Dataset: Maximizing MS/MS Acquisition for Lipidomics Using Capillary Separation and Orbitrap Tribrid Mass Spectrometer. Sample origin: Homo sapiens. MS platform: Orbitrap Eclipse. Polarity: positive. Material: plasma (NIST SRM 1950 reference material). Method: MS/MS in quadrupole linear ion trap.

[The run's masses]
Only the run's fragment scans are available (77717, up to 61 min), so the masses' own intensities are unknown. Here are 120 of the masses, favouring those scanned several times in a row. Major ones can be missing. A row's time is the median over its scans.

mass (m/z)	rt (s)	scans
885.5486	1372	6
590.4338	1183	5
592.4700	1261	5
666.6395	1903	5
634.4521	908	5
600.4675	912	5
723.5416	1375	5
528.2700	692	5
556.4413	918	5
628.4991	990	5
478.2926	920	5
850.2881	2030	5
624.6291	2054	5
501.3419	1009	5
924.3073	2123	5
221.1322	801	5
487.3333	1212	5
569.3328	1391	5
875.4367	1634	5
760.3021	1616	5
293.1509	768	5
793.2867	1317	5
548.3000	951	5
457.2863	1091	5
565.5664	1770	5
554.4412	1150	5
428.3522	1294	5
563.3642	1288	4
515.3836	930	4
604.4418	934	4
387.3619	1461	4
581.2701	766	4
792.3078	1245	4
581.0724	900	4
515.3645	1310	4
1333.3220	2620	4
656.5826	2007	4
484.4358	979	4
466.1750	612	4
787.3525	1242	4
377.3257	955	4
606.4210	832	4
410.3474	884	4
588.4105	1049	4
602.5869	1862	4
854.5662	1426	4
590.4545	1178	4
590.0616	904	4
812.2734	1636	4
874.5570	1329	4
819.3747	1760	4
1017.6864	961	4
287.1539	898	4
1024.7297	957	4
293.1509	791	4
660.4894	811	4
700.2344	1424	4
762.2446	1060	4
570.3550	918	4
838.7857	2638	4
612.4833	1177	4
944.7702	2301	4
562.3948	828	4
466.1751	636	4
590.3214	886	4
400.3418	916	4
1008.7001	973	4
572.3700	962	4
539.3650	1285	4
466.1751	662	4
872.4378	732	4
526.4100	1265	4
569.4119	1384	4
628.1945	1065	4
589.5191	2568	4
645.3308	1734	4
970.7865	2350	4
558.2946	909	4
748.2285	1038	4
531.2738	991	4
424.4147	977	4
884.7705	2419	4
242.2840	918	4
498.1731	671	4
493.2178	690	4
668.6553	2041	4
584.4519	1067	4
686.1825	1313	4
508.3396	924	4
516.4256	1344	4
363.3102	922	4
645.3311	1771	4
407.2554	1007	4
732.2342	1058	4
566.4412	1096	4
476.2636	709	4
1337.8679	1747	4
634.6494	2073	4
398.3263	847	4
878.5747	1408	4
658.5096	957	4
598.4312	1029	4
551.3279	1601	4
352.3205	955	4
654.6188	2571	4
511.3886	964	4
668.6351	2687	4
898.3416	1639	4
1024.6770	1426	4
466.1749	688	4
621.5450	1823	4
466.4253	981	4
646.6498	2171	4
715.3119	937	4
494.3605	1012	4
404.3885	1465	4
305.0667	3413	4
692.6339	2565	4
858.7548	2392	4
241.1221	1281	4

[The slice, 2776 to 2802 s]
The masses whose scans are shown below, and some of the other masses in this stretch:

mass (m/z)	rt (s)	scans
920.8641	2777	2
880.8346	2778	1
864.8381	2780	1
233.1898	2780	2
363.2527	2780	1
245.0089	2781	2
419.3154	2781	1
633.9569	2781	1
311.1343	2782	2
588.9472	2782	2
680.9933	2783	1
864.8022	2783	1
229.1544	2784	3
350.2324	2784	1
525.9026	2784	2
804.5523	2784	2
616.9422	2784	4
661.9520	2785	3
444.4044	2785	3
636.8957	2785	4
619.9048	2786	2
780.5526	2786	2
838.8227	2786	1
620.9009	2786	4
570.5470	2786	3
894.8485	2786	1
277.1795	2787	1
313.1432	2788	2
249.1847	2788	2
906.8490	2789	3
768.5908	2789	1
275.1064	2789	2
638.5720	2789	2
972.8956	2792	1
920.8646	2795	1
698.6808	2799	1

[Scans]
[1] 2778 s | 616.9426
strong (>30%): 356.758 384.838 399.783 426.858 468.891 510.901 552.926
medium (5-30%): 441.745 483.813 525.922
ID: Likely inorganic or metal-containing ion. Estimated probability 0.65.

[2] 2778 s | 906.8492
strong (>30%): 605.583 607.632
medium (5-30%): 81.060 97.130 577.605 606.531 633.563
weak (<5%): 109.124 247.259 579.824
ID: C57H112NO6+; most likely C57H108O6 as [M+NH4]+. No structure assigned. Estimated probability 0.81. Likely class: Glycerolipids.
Fragment ions: 605.583 C40H77O3+

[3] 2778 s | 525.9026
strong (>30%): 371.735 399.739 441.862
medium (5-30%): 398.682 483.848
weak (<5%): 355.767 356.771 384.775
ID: Likely inorganic or metal-containing ion. Estimated probability 0.65.

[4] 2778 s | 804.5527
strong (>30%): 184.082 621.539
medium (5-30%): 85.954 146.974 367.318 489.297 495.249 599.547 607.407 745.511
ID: Tentatively the lipid PC 36:4 (C44H80NO8P, [M+Na]+). Another ion of the same compound would help confirm this. Estimated probability 0.61.
Fragment ions: 367.318 C21H44NaO3+ | 489.297 C25H46O7P+ | 495.249 C26H40O7P+ | 607.407 C33H61NaO6P+ | 621.539 C37H74NaO5+ | 745.511 C42H75NaO7P+

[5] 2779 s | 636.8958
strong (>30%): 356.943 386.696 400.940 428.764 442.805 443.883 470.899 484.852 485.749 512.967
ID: Likely inorganic or metal-containing ion. Estimated probability 0.65.

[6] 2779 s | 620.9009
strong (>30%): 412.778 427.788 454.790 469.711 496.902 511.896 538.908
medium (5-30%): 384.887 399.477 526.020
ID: Likely inorganic or metal-containing ion. Estimated probability 0.65.

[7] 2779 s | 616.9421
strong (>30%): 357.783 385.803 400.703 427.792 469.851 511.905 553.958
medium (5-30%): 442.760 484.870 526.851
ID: Likely inorganic or metal-containing ion. Estimated probability 0.65.

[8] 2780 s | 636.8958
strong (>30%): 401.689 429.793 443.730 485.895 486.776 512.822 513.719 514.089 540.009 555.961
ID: Likely inorganic or metal-containing ion. Estimated probability 0.65.

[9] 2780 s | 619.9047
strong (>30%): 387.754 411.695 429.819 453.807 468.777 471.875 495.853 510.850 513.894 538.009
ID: Likely inorganic or metal-containing ion. Estimated probability 0.65.

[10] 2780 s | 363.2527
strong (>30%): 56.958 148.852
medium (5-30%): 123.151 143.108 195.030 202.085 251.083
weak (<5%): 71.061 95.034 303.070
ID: Best ion formula, uncertain: C22H35O4+. Much of the strong signal is not assigned to this ion.

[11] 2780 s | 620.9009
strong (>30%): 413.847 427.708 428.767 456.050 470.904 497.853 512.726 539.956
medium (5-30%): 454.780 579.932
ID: Likely inorganic or metal-containing ion. Estimated probability 0.65.

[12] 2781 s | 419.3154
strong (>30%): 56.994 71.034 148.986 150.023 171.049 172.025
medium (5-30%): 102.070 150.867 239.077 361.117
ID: Best ion formula, uncertain: C26H43O4+. Much of the strong signal is not assigned to this ion.

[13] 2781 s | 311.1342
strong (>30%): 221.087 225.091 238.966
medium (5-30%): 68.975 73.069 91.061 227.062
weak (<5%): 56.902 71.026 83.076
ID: Likely siloxane background ion. A better scan would help confirm this. Estimated probability 0.93.

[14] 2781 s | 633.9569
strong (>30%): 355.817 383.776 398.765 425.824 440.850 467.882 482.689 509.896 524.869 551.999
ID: Likely inorganic or metal-containing ion. Estimated probability 0.65.

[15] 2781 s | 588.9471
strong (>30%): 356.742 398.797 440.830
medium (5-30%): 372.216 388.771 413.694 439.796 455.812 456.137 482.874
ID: Likely inorganic or metal-containing ion. Estimated probability 0.65.

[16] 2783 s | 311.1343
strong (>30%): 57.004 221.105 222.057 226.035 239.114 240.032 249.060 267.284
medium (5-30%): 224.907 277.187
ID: Likely siloxane background ion. A better scan would help confirm this. Estimated probability 0.93.

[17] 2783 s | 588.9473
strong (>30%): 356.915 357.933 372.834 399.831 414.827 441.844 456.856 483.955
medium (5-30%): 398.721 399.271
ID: Likely inorganic or metal-containing ion. Estimated probability 0.65.

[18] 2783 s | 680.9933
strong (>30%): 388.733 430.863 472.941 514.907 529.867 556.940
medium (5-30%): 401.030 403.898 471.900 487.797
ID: Likely inorganic or metal-containing ion. Estimated probability 0.65.

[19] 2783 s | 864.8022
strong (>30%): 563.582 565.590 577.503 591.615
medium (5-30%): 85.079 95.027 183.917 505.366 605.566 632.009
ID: Best ion formula, uncertain: C54H106NO6+.

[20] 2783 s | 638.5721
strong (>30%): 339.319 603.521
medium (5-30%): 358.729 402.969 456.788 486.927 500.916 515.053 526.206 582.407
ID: Best ion formula, uncertain: C39H76NO5+. Much of the strong signal is not assigned to this ion.

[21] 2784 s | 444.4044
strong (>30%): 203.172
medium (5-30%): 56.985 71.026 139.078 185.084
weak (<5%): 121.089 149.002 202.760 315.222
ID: Composition C26H54NO4+; not identified further. A better scan would help confirm this. Much of the strong signal is not assigned to this ion.

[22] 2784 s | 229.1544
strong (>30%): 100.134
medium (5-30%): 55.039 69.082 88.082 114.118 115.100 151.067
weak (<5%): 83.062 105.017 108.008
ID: Best ion formula, uncertain: C11H21N2O3+. A better scan would help confirm this. Much of the strong signal is not assigned to this ion.

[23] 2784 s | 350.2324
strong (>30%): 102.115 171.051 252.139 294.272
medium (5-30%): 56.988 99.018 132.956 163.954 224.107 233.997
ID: Best ion formula, uncertain: C20H32NO4+. Much of the strong signal is not assigned to this ion.

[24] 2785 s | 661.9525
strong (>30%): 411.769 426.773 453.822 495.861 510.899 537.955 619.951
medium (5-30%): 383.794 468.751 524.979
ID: Likely inorganic or metal-containing ion. Estimated probability 0.65.

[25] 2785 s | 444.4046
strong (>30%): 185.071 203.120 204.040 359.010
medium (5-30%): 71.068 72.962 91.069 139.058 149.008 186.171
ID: Best ion formula, uncertain: C26H54NO4+. Much of the strong signal is not assigned to this ion.

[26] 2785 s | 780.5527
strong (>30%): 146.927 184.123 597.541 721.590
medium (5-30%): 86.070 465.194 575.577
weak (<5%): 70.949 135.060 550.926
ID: Best ion formula, uncertain: C42H80NNaO8P+. Another ion of the same compound would help confirm this.

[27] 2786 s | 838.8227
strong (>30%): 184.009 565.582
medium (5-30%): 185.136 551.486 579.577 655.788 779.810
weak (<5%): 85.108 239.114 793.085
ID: Best ion formula, uncertain: C53H108NO5+. A better scan would help confirm this. Much of the strong signal is not assigned to this ion.

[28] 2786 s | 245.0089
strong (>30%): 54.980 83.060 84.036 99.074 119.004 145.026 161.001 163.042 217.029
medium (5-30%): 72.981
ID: No annotation.

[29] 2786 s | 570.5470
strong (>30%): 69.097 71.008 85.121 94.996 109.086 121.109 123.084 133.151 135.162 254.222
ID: Unassigned.

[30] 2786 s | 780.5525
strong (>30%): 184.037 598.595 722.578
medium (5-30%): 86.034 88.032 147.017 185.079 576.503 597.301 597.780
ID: Best ion formula, uncertain: C42H80NNaO8P+. Another ion of the same compound would help confirm this.

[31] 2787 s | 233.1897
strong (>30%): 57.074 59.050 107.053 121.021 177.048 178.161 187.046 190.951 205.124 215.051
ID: Not annotated.

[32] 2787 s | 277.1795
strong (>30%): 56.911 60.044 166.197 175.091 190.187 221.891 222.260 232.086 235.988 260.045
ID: Unassigned.

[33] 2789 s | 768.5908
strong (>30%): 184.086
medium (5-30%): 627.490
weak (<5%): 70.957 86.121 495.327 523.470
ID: Composition C44H83NO7P+; not identified further. Estimated probability 0.91. Likely class: Glycerophospholipids. A better scan would help confirm this.

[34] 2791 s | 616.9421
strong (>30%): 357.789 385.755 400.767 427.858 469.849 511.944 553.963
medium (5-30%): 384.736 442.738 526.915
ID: Likely inorganic or metal-containing ion. Estimated probability 0.65.

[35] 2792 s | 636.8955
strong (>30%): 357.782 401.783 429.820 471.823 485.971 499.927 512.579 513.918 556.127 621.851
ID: Likely inorganic or metal-containing ion. Estimated probability 0.65.

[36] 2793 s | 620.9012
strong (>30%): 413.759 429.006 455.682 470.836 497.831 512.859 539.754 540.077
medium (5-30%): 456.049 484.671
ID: Likely inorganic or metal-containing ion. Estimated probability 0.65.

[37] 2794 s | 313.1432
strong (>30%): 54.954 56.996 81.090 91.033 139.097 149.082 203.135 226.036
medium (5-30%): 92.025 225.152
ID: Unassigned.

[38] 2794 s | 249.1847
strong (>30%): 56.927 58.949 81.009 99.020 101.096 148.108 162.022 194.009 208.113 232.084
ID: Not annotated.

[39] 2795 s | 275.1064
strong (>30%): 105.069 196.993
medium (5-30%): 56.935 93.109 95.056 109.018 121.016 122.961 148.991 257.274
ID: Not annotated.

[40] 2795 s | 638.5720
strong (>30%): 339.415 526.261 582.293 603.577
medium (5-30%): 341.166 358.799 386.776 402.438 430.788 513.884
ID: Best ion formula, uncertain: C39H76NO5+. Much of the strong signal is not assigned to this ion.

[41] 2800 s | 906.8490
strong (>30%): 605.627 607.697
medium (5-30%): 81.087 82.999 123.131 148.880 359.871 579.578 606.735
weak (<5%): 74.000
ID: Best ion formula, uncertain: C57H112NO6+.

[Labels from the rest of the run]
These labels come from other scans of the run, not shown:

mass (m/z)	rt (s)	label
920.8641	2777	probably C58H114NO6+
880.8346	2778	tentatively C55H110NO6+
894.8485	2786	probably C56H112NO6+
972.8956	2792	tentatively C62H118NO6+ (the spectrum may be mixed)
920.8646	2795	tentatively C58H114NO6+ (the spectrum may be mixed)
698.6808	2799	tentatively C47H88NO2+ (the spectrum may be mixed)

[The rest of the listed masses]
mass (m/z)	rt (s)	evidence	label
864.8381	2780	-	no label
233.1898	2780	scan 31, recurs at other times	no label (perhaps background, or a peak's tail)
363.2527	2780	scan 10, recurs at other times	tentatively C22H35O4+ (the spectrum may be mixed) (perhaps background, or a peak's tail)
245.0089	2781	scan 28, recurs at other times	no label (perhaps background, or a peak's tail)
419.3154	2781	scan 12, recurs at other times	tentatively C26H43O4+ (the spectrum may be mixed) (perhaps background, or a peak's tail)
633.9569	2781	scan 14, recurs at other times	probably an inorganic or metal-containing ion (perhaps background, or a peak's tail)
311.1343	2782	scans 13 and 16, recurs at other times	probably a siloxane background ion (perhaps background, or a peak's tail)
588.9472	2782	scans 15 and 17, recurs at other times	probably an inorganic or metal-containing ion (perhaps background, or a peak's tail)
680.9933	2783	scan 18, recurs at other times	probably an inorganic or metal-containing ion (perhaps background, or a peak's tail)
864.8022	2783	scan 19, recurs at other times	tentatively C54H106NO6+ (perhaps background, or a peak's tail)
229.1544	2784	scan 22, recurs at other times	tentatively C11H21N2O3+ (the spectrum may be mixed) (perhaps background, or a peak's tail)
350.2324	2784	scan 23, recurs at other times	tentatively C20H32NO4+ (the spectrum may be mixed) (perhaps background, or a peak's tail)
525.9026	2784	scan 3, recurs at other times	probably an inorganic or metal-containing ion (perhaps background, or a peak's tail)
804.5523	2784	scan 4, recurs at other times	tentatively PC 36:4, C44H80NO8P [M+Na]+ (perhaps background, or a peak's tail)
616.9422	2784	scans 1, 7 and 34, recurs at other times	probably an inorganic or metal-containing ion (perhaps background, or a peak's tail)
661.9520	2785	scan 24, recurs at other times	probably an inorganic or metal-containing ion (perhaps background, or a peak's tail)
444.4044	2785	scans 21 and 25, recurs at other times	probably C26H54NO4+ (the spectrum may be mixed) (perhaps background, or a peak's tail)
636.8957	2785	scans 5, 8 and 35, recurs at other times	probably an inorganic or metal-containing ion (perhaps background, or a peak's tail)
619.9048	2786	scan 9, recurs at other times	probably an inorganic or metal-containing ion (perhaps background, or a peak's tail)
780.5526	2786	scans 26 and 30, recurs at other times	tentatively C42H80NNaO8P+ (perhaps background, or a peak's tail)
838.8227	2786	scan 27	tentatively C53H108NO5+ (the spectrum may be mixed)
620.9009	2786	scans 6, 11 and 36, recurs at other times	probably an inorganic or metal-containing ion (perhaps background, or a peak's tail)
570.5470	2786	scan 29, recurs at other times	no label (perhaps background, or a peak's tail)
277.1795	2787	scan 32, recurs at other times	no label (perhaps background, or a peak's tail)
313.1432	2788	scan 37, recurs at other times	no label (perhaps background, or a peak's tail)
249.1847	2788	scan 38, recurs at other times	no label (perhaps background, or a peak's tail)
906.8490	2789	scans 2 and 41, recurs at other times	probably C57H108O6 [M+NH4]+ (perhaps background, or a peak's tail)
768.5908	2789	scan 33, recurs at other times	probably C44H83NO7P+ (perhaps background, or a peak's tail)
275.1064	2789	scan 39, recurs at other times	no label (perhaps background, or a peak's tail)
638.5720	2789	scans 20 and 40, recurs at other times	tentatively C39H76NO5+ (the spectrum may be mixed) (perhaps background, or a peak's tail)